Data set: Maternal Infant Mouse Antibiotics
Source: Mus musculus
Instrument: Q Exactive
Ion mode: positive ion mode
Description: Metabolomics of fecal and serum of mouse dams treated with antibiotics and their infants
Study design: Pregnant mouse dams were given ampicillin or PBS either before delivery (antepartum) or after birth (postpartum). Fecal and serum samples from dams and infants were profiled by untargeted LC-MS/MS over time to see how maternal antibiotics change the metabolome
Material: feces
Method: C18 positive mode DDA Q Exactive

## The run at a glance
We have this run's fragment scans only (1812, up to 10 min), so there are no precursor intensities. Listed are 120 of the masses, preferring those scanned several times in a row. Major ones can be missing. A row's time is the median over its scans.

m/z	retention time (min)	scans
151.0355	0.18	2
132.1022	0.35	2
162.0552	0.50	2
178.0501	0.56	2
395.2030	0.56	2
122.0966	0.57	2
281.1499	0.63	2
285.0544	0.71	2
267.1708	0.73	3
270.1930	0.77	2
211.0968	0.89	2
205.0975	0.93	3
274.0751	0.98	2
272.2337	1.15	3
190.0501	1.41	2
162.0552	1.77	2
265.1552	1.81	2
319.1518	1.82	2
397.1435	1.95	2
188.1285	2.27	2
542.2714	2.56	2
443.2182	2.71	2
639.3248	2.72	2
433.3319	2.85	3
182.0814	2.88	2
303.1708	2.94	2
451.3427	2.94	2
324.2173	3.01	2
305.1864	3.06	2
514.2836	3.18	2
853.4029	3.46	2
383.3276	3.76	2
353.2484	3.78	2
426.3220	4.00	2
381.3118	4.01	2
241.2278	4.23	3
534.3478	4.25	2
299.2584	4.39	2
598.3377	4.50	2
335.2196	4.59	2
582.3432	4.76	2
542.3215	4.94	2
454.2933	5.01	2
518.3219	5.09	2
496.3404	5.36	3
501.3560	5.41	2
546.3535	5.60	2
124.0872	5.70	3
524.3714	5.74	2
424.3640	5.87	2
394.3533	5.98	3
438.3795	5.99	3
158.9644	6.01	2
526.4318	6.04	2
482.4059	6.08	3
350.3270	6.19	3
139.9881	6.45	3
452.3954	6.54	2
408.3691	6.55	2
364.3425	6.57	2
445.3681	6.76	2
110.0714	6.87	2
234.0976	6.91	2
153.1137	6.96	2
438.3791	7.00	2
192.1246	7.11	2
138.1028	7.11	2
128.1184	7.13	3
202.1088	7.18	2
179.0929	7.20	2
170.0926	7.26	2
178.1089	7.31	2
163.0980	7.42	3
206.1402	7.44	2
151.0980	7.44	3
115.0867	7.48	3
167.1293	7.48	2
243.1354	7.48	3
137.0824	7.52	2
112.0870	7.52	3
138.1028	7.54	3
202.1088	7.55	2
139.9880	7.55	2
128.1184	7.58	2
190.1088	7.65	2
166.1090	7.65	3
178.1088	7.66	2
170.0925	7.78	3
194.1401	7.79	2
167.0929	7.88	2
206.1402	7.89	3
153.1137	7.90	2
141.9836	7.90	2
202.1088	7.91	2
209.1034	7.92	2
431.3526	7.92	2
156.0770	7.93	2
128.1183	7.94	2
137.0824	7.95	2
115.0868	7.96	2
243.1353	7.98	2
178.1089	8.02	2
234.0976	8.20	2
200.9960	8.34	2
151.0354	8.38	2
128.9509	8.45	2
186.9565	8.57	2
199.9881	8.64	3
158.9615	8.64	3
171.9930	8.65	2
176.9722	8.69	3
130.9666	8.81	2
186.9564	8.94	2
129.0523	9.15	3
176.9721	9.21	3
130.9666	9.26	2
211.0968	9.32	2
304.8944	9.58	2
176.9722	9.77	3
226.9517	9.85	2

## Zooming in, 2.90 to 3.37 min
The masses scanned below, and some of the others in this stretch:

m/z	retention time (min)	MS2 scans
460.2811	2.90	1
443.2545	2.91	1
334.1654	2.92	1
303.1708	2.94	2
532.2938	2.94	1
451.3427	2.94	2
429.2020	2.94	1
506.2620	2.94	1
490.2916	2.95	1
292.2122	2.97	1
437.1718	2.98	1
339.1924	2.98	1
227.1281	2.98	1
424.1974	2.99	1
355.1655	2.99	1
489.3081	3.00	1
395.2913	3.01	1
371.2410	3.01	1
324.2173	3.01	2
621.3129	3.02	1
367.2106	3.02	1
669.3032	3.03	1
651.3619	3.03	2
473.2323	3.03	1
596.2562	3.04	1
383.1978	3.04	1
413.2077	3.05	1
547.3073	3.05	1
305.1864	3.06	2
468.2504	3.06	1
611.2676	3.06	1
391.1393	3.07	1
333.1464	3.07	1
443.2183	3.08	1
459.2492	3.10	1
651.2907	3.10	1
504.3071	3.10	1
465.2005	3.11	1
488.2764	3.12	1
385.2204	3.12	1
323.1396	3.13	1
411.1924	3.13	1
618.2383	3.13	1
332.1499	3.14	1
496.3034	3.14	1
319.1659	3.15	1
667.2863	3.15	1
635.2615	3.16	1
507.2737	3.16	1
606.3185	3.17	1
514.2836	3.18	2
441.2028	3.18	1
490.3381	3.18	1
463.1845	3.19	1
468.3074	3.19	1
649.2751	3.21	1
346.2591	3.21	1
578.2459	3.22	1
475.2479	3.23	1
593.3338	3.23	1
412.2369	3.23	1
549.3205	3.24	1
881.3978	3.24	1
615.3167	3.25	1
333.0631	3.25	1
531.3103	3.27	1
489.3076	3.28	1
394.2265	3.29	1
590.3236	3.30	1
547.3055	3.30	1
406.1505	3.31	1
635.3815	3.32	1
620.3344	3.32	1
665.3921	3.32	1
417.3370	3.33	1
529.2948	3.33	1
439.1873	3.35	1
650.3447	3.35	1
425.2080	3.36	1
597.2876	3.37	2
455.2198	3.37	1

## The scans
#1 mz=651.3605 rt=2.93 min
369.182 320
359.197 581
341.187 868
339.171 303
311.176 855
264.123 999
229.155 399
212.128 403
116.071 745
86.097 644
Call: Tentative composition C32H51N4O10+.
Annotated peaks: 86.097 = C5H12N+ | 116.071 = C5H10NO2+ | 212.128 = C11H18NO3+ | 229.155 = C11H21N2O3+ | 264.123 = C14H18NO4+ | 311.176 = C19H23N2O2+ | 339.171 = C20H23N2O3+ | 341.187 = C20H25N2O3+ | 359.197 = C20H27N2O4+ | 369.182 = C21H25N2O4+

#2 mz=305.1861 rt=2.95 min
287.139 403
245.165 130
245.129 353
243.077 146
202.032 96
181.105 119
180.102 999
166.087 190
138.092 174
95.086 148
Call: Tentative composition C17H25N2O3+. The call may need more than this one scan.
Annotated peaks: 95.086 = C7H11+ | 138.092 = C8H12NO+ | 166.087 = C9H12NO2+ | 180.102 = C10H14NO2+ | 245.129 = C14H17N2O2+ (loss of C3H8O) | 245.165 = C15H21N2O+ (loss of C2H4O2)
Ranked candidates for C17H24N2O3 [M+H]+: CC(NC(Cc1ccccc1)C(=O)O)C(=O)NC1CCCC1 (in silico): 0.11 | other: 0.89

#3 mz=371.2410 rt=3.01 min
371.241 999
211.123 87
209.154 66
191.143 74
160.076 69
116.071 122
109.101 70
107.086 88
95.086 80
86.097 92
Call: Low-mass fragments fit 116.071 C5H10NO2+, 109.101 C8H13+, 107.086 C8H11+, 95.086 C7H11+, 86.097 C5H12N+. Often a marker: 86.097 (leucine or isoleucine immonium); isomers are possible.

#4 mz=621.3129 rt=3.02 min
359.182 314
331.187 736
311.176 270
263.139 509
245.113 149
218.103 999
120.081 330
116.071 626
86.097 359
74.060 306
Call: Likely formula C30H44N4O10 ([M+H]+, ion C30H45N4O10+).
Annotated peaks: 74.060 = C3H8NO+ | 86.097 = C5H12N+ | 116.071 = C5H10NO2+ | 120.081 = C8H10N+ | 218.103 = C9H16NO5+ | 245.113 = C10H17N2O5+ | 263.139 = C14H19N2O3+ | 311.176 = C19H23N2O2+ | 331.187 = C15H27N2O6+ | 359.182 = C16H27N2O7+

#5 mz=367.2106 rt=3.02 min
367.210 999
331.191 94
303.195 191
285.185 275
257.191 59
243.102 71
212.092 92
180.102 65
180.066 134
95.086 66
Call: Mass differences fit CH2O2 + H2O to 303.195. Low-mass fragments fit 95.086 C7H11+.

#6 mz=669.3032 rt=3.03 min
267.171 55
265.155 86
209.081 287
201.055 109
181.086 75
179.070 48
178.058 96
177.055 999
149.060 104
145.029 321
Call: Tentative composition C35H45N2O11+.
Annotated peaks: 145.029 = C9H5O2+ | 149.060 = C9H9O2+ | 177.055 = C10H9O3+ | 179.070 = C10H11O3+ | 181.086 = C10H13O3+ | 201.055 = C12H9O3+ | 209.081 = C11H13O4+ | 265.155 = C14H21N2O3+ | 267.171 = C14H23N2O3+

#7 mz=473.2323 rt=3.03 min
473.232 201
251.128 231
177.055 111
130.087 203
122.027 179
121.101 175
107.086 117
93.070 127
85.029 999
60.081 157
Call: Tentative composition C22H37N2O7S+.
Annotated peaks: 60.081 = C3H10N+ | 85.029 = C4H5O2+ | 93.070 = C7H9+ | 107.086 = C8H11+ | 121.101 = C9H13+ | 122.027 = C3H8NO2S+ | 130.087 = C6H12NO2+ | 177.055 = C10H9O3+ | 251.128 = C14H19O4+ | 473.232 = C22H37N2O7S+ precursor
Ranked candidates for C22H36N2O7S [M+H]+: CCC=CCC=CC(CC(=O)OC(CC(=O)[O-])C[N+](C)(C)C)SCC(NC(C)=O)C(=O)O (in silico): 0.13 | other: 0.87

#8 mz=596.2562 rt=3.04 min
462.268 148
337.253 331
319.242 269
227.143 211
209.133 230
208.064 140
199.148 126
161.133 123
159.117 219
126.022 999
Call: Likely formula C26H45NO10S2 ([M+H]+, ion C26H46NO10S2+).
Annotated peaks: 126.022 = C2H8NO3S+ | 159.117 = C12H15+ | 161.133 = C12H17+ | 199.148 = C15H19+ | 208.064 = C7H14NO4S+ | 209.133 = C16H17+ | 227.143 = C16H19O+ | 319.242 = C24H31+ | 337.253 = C24H33O+
Ranked candidates for C26H45NO10S2 [M+H]+: CC(CCC(=O)NCCS(=O)(=O)O)C1CCC2C3C(OS(=O)(=O)O)CC4CC(O)CCC4(C)C3CC(O)C12C: 0.10 | 3-Sulfocholyltaurine, CC(CCC(=O)NCCS(=O)(=O)O)C1CCC2C3C(O)CC4CC(OS(=O)(=O)O)CCC4(C)C3CC(O)C12C: 0.07 | other: 0.83

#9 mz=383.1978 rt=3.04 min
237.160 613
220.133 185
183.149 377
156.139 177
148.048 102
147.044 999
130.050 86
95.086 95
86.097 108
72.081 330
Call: Likely formula C22H26N2O4 ([M+H]+, ion C22H27N2O4+). A better scan would help confirm this.
Annotated peaks: 72.081 = C4H10N+ | 86.097 = C5H12N+ | 95.086 = C7H11+ | 130.050 = C5H8NO3+ | 147.044 = C9H7O2+ | 156.139 = C9H18NO+ | 183.149 = C10H19N2O+ | 220.133 = C13H18NO2+ | 237.160 = C13H21N2O2+
Ranked candidates for C22H26N2O4 [M+H]+: O=C(C=Cc1ccc(O)cc1)NCCCCNC(=O)CCc1ccc(O)cc1 (in silico): 0.13 | other: 0.87

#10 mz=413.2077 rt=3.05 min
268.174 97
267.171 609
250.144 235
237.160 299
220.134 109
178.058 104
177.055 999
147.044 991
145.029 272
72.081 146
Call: Likely formula C23H28N2O5 ([M+H]+, ion C23H29N2O5+).
Annotated peaks: 72.081 = C4H10N+ | 145.029 = C9H5O2+ | 147.044 = C9H7O2+ | 177.055 = C10H9O3+ | 220.134 = C13H18NO2+ | 237.160 = C13H21N2O2+ | 250.144 = C14H20NO3+ | 267.171 = C14H23N2O3+
Ranked candidates for C23H28N2O5 [M+H]+: COc1cc(C=CC(=O)NCCCCNC(=O)CCc2ccc(O)cc2)ccc1O (in silico): 0.16 | other: 0.84

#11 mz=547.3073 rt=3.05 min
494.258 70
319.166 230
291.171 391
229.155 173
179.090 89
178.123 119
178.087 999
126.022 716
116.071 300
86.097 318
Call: Low-mass fragments fit 116.071 C5H10NO2+, 86.097 C5H12N+. Often a marker: 86.097 (leucine or isoleucine immonium); isomers are possible.

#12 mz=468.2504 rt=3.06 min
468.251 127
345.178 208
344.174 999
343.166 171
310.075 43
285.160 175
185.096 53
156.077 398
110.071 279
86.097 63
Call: Low-mass fragments fit 156.077 C6H10N3O2+, 110.071 C5H8N3+, 86.097 C5H12N+. Often a marker: 110.071 (histidine immonium); isomers are possible. Tentative formulas, best first: C26H34N3O5+ 0.27.

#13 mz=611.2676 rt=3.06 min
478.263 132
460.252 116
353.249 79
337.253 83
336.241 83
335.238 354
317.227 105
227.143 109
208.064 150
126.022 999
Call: Likely formula C26H43NO10S2 ([M+NH4]+, ion C26H47N2O10S2+).
Annotated peaks: 126.022 = C2H8NO3S+ | 208.064 = C7H14NO4S+ | 227.143 = C16H19O+ | 353.249 = C24H33O2+
Ranked candidates for C26H43NO10S2 [M+NH4]+: CC(CCC(=O)NCCS(=O)(=O)O)C1CCC2C3C(O)C=C4CC(OS(=O)(=O)O)CCC4(C)C3CC(O)C12C: 0.14 | CC(CCC(=O)NCCS(=O)(=O)O)C1CCC2C3C(OS(=O)(=O)O)CC4CC(=O)CCC4(C)C3CC(O)C12C (in silico): 0.06 | CC(CCC(=O)NCCS(=O)(=O)O)C1CCC2C3C(O)CC4CC(=O)CCC4(C)C3CC(OS(=O)(=O)O)C12C (in silico): 0.03 | other: 0.77

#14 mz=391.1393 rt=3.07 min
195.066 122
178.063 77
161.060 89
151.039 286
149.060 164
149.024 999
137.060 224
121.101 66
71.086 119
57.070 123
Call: Likely formula C20H22O8 ([M+H]+, ion C20H23O8+).
Annotated peaks: 57.070 = C4H9+ | 71.086 = C5H11+ | 121.101 = C9H13+ | 137.060 = C8H9O2+ | 149.024 = C8H5O3+ | 149.060 = C9H9O2+ | 151.039 = C8H7O3+ | 161.060 = C10H9O2+ | 195.066 = C10H11O4+

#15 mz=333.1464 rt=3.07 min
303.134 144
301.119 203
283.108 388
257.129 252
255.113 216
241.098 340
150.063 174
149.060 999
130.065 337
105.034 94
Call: Low-mass fragments fit 130.065 C9H8N+. Often a marker: 130.065 (indole methylene); isomers are possible.

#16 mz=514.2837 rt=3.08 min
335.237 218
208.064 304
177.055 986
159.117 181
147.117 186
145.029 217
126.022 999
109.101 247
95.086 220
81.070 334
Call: [M+H]+ of C26H43NO7S; a weak lead is CC(C=CC(=O)NCCS(=O)(=O)O)C1CCC2C3C(O)C(O)C4CC(O)CCC4(C)C3CCC12C or something close to it.
Annotated peaks: 81.070 = C6H9+ | 95.086 = C7H11+ | 109.101 = C8H13+ | 126.022 = C2H8NO3S+ | 145.029 = C9H5O2+ | 147.117 = C11H15+ | 159.117 = C12H15+ | 177.055 = C10H9O3+ | 208.064 = C7H14NO4S+ | 335.237 = C24H31O+
Ranked candidates for C26H43NO7S [M+H]+: CC(C=CC(=O)NCCS(=O)(=O)O)C1CCC2C3C(O)C(O)C4CC(O)CCC4(C)C3CCC12C: 0.42 | other: 0.58

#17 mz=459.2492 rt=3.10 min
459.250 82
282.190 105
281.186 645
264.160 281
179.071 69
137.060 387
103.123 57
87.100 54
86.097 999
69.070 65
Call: Likely formula C25H34N2O6 ([M+H]+, ion C25H35N2O6+). Likely class: Phenols.
Annotated peaks: 69.070 = C5H9+ | 86.097 = C5H12N+ | 103.123 = C5H15N2+ | 137.060 = C8H9O2+ | 179.071 = C10H11O3+ | 264.160 = C15H22NO3+ | 281.186 = C15H25N2O3+ | 459.250 = C25H35N2O6+ precursor
Ranked candidates for C25H34N2O6 [M+H]+: COc1cc(CCC(=O)NCCCCCNC(=O)CCc2ccc(O)c(OC)c2)ccc1O (in silico): 0.18 | COc1ccc(CCC(=O)NCCCCCNC(=O)CCc2ccc(OC)c(O)c2)cc1O (in silico): 0.03 | other: 0.79

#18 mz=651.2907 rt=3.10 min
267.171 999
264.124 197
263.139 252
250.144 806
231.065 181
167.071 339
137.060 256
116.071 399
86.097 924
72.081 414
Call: Low-mass fragments fit 167.071 C9H11O3+, 137.060 C8H9O2+, 116.071 C5H10NO2+, 86.097 C5H12N+, 72.081 C4H10N+. Often a marker: 86.097 (leucine or isoleucine immonium); isomers are possible.

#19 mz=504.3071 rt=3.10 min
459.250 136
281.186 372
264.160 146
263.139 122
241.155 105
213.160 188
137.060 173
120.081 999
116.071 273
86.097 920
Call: Mass differences fit C2H7N to 459.250. Low-mass fragments fit 137.060 C8H9O2+, 120.081 C8H10N+, 116.071 C5H10NO2+, 86.097 C5H12N+. Often a marker: 120.081 (phenylalanine immonium), 86.097 (leucine or isoleucine immonium); isomers are possible. Tentative formulas, best first: C27H42N3O6+ 0.47.

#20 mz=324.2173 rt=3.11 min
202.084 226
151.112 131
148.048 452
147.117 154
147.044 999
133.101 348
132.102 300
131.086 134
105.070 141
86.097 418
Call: Likely JA-L-Ile, CCC=CCC1C(=O)CCC1CC(=O)NC(C(=O)O)C(C)CC or a close isomer (C18H29NO4, [M+H]+).
Annotated peaks: 86.097 = C5H12N+ | 105.070 = C8H9+ | 131.086 = C10H11+ | 132.102 = C6H14NO2+ | 133.101 = C10H13+ | 147.044 = C9H7O2+ | 147.117 = C11H15+ | 151.112 = C10H15O+
Ranked candidates for C18H29NO4 [M+H]+: JA-L-Ile, CCC=CCC1C(=O)CCC1CC(=O)NC(C(=O)O)C(C)CC: 0.45 | CCC=CCC1C(=O)CCC1CC(=O)NC(CC(C)C)C(=O)O: 0.35 | other: 0.20

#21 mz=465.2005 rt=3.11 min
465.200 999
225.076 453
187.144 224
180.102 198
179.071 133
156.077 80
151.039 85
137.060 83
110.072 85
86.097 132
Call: Likely formula C24H30N2O6 ([M+Na]+, ion C24H30N2NaO6+). This ion alone may not settle the call.
Annotated peaks: 86.097 = C5H12N+ | 137.060 = C8H9O2+ | 151.039 = C8H7O3+ | 179.071 = C10H11O3+ | 180.102 = C10H14NO2+ | 187.144 = C9H19N2O2+ | 225.076 = C11H13O5+ | 465.200 = C24H30N2NaO6+ precursor

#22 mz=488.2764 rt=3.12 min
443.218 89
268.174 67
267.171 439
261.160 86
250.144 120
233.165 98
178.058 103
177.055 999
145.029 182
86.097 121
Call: Low-mass fragments fit 86.097 C5H12N+. Tentative formulas, best first: C26H38N3O6+ 0.50.

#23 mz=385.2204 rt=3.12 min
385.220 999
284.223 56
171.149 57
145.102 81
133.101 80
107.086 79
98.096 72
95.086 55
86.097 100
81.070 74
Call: Low-mass fragments fit 171.149 C9H19N2O+, 145.102 C11H13+, 133.101 C10H13+, 107.086 C8H11+, 98.096 C6H12N+, 95.086 C7H11+, 86.097 C5H12N+, 81.070 C6H9+. Often a marker: 86.097 (leucine or isoleucine immonium); isomers are possible.

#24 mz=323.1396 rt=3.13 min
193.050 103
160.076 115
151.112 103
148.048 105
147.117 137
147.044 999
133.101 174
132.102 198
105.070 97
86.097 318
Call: Likely N-(p-Coumaroyl) serotonin, O=C(C=Cc1ccc(O)cc1)NCCc1c[nH]c2ccc(O)cc12 or a close isomer (C19H18N2O3, [M+H]+).
Annotated peaks: 86.097 = C5H12N+ | 105.070 = C8H9+ | 133.101 = C10H13+ | 147.044 = C9H7O2+ | 147.117 = C11H15+ | 160.076 = C10H10NO+
Ranked candidates for C19H18N2O3 [M+H]+: N-(p-Coumaroyl) serotonin, O=C(C=Cc1ccc(O)cc1)NCCc1c[nH]c2ccc(O)cc12: 0.27 | other: 0.73

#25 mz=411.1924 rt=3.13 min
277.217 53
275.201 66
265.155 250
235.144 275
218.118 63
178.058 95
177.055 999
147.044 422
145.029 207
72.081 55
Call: [M+H]+ of C23H26N2O5, probably COc1cc(C=CC(=O)NCCCCNC(=O)C=Cc2ccc(O)cc2)ccc1O.
Annotated peaks: 72.081 = C4H10N+ | 145.029 = C9H5O2+ | 147.044 = C9H7O2+ coumaroyl acylium | 177.055 = C10H9O3+ feruloyl acylium | 218.118 = C13H16NO2+ from *CCCCNC(=O)C=Cc1ccc(O)cc1 | 235.144 = C13H19N2O2+ from *NCCCCNC(=O)C=Cc1ccc(O)cc1 | 265.155 = C14H21N2O3+
Ranked candidates for C23H26N2O5 [M+H]+: COc1cc(C=CC(=O)NCCCCNC(=O)C=Cc2ccc(O)cc2)ccc1O: 0.71 | Coumaroyl feruloylputrescine, COc1cc(C=CC(=O)N(CCCCN)C(=O)C=Cc2ccc(O)cc2)ccc1O: 0.04 | other: 0.25

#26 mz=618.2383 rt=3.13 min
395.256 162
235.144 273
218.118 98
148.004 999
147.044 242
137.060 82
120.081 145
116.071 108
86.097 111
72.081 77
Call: Likely formula C26H45NO10S2 ([M+Na]+, ion C26H45NNaO10S2+). A better scan would help confirm this.
Annotated peaks: 72.081 = C4H10N+ | 86.097 = C5H12N+ | 116.071 = C5H10NO2+ | 120.081 = C8H10N+ | 137.060 = C8H9O2+ | 147.044 = C9H7O2+ | 218.118 = C13H16NO2+
Ranked candidates for C26H45NO10S2 [M+Na]+: 3-Sulfocholyltaurine, CC(CCC(=O)NCCS(=O)(=O)O)C1CCC2C3C(O)CC4CC(OS(=O)(=O)O)CCC4(C)C3CC(O)C12C: 0.08 | CC(CCC(=O)NCCS(=O)(=O)O)C1CCC2C3C(OS(=O)(=O)O)C(O)C4CC(O)CCC4(C)C3CCC12C: 0.04 | CC(CCC(=O)NCCS(=O)(=O)O)C1CCC2C3C(OS(=O)(=O)O)CC4CC(O)CCC4(C)C3CC(O)C12C: 0.03 | other: 0.85

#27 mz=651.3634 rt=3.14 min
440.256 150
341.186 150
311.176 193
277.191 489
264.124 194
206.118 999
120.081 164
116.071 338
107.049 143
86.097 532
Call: Tentative composition C32H51N4O10+. A better scan would help confirm this.
Annotated peaks: 86.097 = C5H12N+ | 107.049 = C7H7O+ | 116.071 = C5H10NO2+ | 120.081 = C8H10N+ | 206.118 = C12H16NO2+ | 264.124 = C14H18NO4+ | 277.191 = C16H25N2O2+ | 311.176 = C19H23N2O2+ | 341.186 = C20H25N2O3+ | 440.256 = C25H34N3O4+

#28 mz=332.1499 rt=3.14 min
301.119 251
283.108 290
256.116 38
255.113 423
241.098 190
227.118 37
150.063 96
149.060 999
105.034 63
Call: Tentative composition C18H22NO5+. Some main peaks are unassigned, so the spectrum may be mixed.

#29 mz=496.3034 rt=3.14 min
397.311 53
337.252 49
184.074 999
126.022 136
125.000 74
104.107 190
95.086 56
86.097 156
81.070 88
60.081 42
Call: Likely formula C23H46NO8P ([M+H]+, ion C23H47NO8P+).
Annotated peaks: 60.081 = C3H10N+ | 81.070 = C6H9+ | 86.097 = C5H12N+ | 95.086 = C7H11+ | 104.107 = C5H14NO+ | 125.000 = C2H6O4P+ | 184.074 = C5H15NO4P+

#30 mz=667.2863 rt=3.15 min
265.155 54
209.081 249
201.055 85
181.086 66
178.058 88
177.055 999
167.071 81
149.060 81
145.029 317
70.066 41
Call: Tentative composition C35H43N2O11+. A better scan would help confirm this.
Annotated peaks: 70.066 = C4H8N+ | 145.029 = C9H5O2+ | 149.060 = C9H9O2+ | 167.071 = C9H11O3+ | 177.055 = C10H9O3+ | 181.086 = C10H13O3+ | 201.055 = C12H9O3+ | 209.081 = C11H13O4+ | 265.155 = C14H21N2O3+

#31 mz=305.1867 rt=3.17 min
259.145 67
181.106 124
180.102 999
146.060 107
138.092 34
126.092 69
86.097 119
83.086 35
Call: Tentative formulas, best first: C17H25N2O3+ 0.66. The first would be C17H24N2O3 as [M+H]+. If C17H25N2O3+: assigned product ions: 259.145 C15H19N2O2+, 180.102 C10H14NO2+, 146.060 C9H8NO+, 126.092 C7H12NO+, 86.097 C5H12N+.

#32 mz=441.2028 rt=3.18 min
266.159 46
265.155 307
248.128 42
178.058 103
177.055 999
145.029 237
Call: Level 2: Diferuloyl putrescine | C24H28N2O6 | [M+H]+ | COc1cc(C=CC(=O)NCCCCNC(=O)C=Cc2ccc(O)c(OC)c2)ccc1O.
Annotated peaks: 145.029 = C9H5O2+ | 177.055 = C10H9O3+ feruloyl acylium | 248.128 = C14H18NO3+ from *CCCCNC(=O)C=Cc1ccc(O)c(OC)c1 | 265.155 = C14H21N2O3+ from *NCCCCNC(=O)C=Cc1ccc(O)c(OC)c1

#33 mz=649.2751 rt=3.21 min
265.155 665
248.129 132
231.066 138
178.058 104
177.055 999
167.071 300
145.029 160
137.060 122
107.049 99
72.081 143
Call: Likely formula C35H40N2O10 ([M+H]+, ion C35H41N2O10+).
Annotated peaks: 72.081 = C4H10N+ | 107.049 = C7H7O+ | 137.060 = C8H9O2+ | 145.029 = C9H5O2+ | 167.071 = C9H11O3+ | 177.055 = C10H9O3+ | 231.066 = C13H11O4+ | 248.129 = C14H18NO3+ | 265.155 = C14H21N2O3+

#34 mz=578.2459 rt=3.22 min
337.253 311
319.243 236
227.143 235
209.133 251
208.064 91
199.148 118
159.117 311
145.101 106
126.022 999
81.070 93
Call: [M+H-H2O]+ of C26H45NO10S2; a weak lead is 3-Sulfocholyltaurine, CC(CCC(=O)NCCS(=O)(=O)O)C1CCC2C3C(O)CC4CC(OS(=O)(=O)O)CCC4(C)C3CC(O)C12C or something close to it.
Annotated peaks: 81.070 = C6H9+ | 126.022 = C2H8NO3S+ | 145.101 = C11H13+ | 159.117 = C12H15+ | 199.148 = C15H19+ | 208.064 = C7H14NO4S+ | 209.133 = C16H17+ | 227.143 = C16H19O+ | 319.243 = C24H31+ | 337.253 = C24H33O+
Ranked candidates: 3-Sulfocholyltaurine, CC(CCC(=O)NCCS(=O)(=O)O)C1CCC2C3C(O)CC4CC(OS(=O)(=O)O)CCC4(C)C3CC(O)C12C as [M+H-H2O]+: 0.20 | CC(CCC(=O)NCCS(=O)(=O)O)C1CCC2C3C(OS(=O)(=O)O)CC4CC(O)CCC4(C)C3CC(O)C12C as [M+H-H2O]+: 0.07 | CC(CCC(=O)NCCS(=O)(=O)O)C1CCC2C3C(O)C=C4CC(OS(=O)(=O)O)CCC4(C)C3CCC12C as [M+H]+: 0.06 | other: 0.67

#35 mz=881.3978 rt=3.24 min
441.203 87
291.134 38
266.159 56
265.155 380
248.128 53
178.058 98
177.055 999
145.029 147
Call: Elutes with scan 32, and the two masses fit one molecule, C24H28N2O6, as [M+H]+ there and [2M+H]+ here. The ion is then C48H57N4O12+.
Annotated peaks: 145.029 = C9H5O2+ | 177.055 = C10H9O3+ | 248.128 = C14H18NO3+ | 265.155 = C14H21N2O3+ | 441.203 = C24H29N2O6+

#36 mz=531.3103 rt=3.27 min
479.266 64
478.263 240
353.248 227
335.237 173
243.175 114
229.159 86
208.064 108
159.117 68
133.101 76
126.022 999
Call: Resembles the [M+NH4]+ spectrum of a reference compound (CC(CCC(=O)NCCS(=O)(=O)O)C1CCC2C3CCC4CC(=O)CCC4(C)C3CC(O)C12C, m/z 515.3149); the precursor differs by +O. Formula C26H43NO7S, [M+NH4]+. The link is tentative.
Annotated peaks: 126.022 = C2H8NO3S+ | 133.101 = C10H13+ | 159.117 = C12H15+ | 208.064 = C7H14NO4S+ | 229.159 = C16H21O+ | 243.175 = C17H23O+

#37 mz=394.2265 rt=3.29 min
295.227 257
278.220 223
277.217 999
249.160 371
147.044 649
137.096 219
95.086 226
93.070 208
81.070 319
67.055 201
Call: Likely formula C18H32O6S ([M+NH4]+, ion C18H36NO6S+). A better scan would help confirm this.
Annotated peaks: 67.055 = C5H7+ | 81.070 = C6H9+ | 93.070 = C7H9+ | 95.086 = C7H11+ | 137.096 = C9H13O+ | 147.044 = C9H7O2+ | 295.227 = C18H31O3+

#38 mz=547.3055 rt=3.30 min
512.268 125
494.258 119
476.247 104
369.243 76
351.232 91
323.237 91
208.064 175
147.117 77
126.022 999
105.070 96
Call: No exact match. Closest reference: taurohyocholic acid, CC(CCC(=O)NCCS(=O)(=O)O)C1CCC2C3C(O)C(O)C4CC(O)CCC4(C)C3CCC12C ([M+NH4]+ 533.3255), shifted by +13.9793 (+O -H2). Likely C26H43NO8S, observed as [M+NH4]+. Treat the relationship as a lead only.
Annotated peaks: 105.070 = C8H9+ | 126.022 = C2H8NO3S+ | 147.117 = C11H15+ | 208.064 = C7H14NO4S+

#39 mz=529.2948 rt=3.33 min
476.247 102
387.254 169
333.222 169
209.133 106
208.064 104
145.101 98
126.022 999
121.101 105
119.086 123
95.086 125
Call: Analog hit: taurohyocholic acid | CC(CCC(=O)NCCS(=O)(=O)O)C1CCC2C3C(O)C(O)C4CC(O)CCC4(C)C3CCC12C | [M+NH4]+ | delta -4.0313 | -H4. That gives C26H41NO7S ([M+NH4]+). The formula is firmer than the structure.
Annotated peaks: 95.086 = C7H11+ | 119.086 = C9H11+ | 121.101 = C9H13+ | 126.022 = C2H8NO3S+ | 145.101 = C11H13+ | 208.064 = C7H14NO4S+

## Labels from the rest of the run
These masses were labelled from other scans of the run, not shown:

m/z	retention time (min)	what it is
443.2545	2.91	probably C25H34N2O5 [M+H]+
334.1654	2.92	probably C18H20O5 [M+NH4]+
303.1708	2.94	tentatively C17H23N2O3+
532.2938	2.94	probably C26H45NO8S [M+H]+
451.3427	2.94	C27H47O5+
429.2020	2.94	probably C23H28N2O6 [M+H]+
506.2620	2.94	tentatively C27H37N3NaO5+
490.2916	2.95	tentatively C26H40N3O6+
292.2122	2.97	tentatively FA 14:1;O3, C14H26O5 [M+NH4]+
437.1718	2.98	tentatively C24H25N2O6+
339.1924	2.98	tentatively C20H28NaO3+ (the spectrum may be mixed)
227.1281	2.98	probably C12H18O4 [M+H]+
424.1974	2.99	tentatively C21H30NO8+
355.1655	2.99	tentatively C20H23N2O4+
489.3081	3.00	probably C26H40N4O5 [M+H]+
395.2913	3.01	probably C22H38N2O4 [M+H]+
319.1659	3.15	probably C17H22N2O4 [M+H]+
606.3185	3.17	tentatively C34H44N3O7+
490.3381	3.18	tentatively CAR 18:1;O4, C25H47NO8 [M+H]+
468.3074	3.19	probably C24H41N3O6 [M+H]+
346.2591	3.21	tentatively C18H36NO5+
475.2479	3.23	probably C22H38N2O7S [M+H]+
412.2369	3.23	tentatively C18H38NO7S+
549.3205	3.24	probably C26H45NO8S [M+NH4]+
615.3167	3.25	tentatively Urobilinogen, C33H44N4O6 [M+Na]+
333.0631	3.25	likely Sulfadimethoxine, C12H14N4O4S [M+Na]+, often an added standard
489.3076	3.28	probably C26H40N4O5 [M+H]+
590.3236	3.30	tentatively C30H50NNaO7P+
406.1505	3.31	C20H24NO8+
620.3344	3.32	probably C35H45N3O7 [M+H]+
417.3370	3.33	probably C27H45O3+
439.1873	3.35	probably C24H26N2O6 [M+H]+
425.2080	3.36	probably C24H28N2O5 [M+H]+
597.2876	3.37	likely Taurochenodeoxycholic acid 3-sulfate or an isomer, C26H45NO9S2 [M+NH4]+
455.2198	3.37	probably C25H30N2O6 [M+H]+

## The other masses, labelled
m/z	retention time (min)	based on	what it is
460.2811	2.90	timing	probably [M+NH4]+ of the molecule that gives 443.2545 (C25H34N2O5)
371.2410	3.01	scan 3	not assigned
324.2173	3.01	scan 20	likely JA-L-Ile or an isomer, C18H29NO4 [M+H]+
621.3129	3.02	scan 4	probably C30H44N4O10 [M+H]+
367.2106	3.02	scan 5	not assigned
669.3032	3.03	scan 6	tentatively C35H45N2O11+
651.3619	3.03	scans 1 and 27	tentatively C32H51N4O10+
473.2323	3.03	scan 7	tentatively C22H37N2O7S+
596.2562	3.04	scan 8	probably C26H45NO10S2 [M+H]+
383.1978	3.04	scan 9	probably C22H26N2O4 [M+H]+
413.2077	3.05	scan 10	probably C23H28N2O5 [M+H]+
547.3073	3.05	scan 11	not assigned
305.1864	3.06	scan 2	tentatively C17H25N2O3+
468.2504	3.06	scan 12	not assigned
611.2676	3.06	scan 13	probably C26H43NO10S2 [M+NH4]+
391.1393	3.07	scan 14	probably C20H22O8 [M+H]+
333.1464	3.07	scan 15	not assigned
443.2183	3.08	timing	probably [M+H]+ of the molecule that gives 465.2005 (C24H30N2O6)
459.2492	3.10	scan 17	probably C25H34N2O6 [M+H]+
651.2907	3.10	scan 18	not assigned
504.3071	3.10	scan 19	not assigned
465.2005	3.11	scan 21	probably C24H30N2O6 [M+Na]+
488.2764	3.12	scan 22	not assigned
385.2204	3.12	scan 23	not assigned
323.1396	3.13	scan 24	likely N-(p-Coumaroyl) serotonin or an isomer, C19H18N2O3 [M+H]+
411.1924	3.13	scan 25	likely COc1cc(C=CC(=O)NCCCCNC(=O)C=Cc2ccc(O)cc2)ccc1O, C23H26N2O5 [M+H]+
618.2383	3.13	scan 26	probably C26H45NO10S2 [M+Na]+
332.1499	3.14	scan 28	tentatively C18H22NO5+ (the spectrum may be mixed)
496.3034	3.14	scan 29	probably C23H46NO8P [M+H]+
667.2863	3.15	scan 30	tentatively C35H43N2O11+
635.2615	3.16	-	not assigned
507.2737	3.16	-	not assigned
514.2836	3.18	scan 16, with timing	tentatively CC(C=CC(=O)NCCS(=O)(=O)O)C1CCC2C3C(O)C(O)C4CC(O)CCC4(C)C3CCC12C or an isomer, C26H43NO7S [M+H]+, though it may just be [M+H-H2O]+ of the molecule that gives 549.3205 (C26H45NO8S)
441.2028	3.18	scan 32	putatively Diferuloyl putrescine, C24H28N2O6 [M+H]+
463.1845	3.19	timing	probably [M+Na]+ of the molecule that gives 441.2028 (putatively Diferuloyl putrescine)
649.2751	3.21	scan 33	probably C35H40N2O10 [M+H]+
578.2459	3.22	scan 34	tentatively 3-Sulfocholyltaurine or an isomer, C26H45NO10S2 [M+H-H2O]+
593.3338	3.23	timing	probably [M+H]+ of the molecule that gives 615.3167 (tentatively Urobilinogen)
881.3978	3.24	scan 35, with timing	probably [2M+H]+ of the molecule that gives 441.2028 (putatively Diferuloyl putrescine)
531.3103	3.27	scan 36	probably C26H43NO7S [M+NH4]+
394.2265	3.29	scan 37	probably C18H32O6S [M+NH4]+
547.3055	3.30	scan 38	probably C26H43NO8S [M+NH4]+
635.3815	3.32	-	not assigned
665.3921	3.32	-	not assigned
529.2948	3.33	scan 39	probably C26H41NO7S [M+NH4]+
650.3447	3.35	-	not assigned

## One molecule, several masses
- At 2.91 min, 2 masses probably come from one molecule, C25H34N2O5: 443.2545 [M+H]+ and 460.2811 [M+NH4]+.
- At 3.11 min, 2 masses probably come from one molecule, C24H30N2O6: 465.2005 [M+Na]+ and 443.2183 [M+H]+.
- At 3.18 min, 3 masses probably come from one molecule, putatively Diferuloyl putrescine (C24H28N2O6): 441.2028 [M+H]+, 463.1845 [M+Na]+ and 881.3978 [2M+H]+.
- At 3.25 min, 2 masses probably come from one molecule, tentatively Urobilinogen (C33H44N4O6): 615.3167 [M+Na]+ and 593.3338 [M+H]+.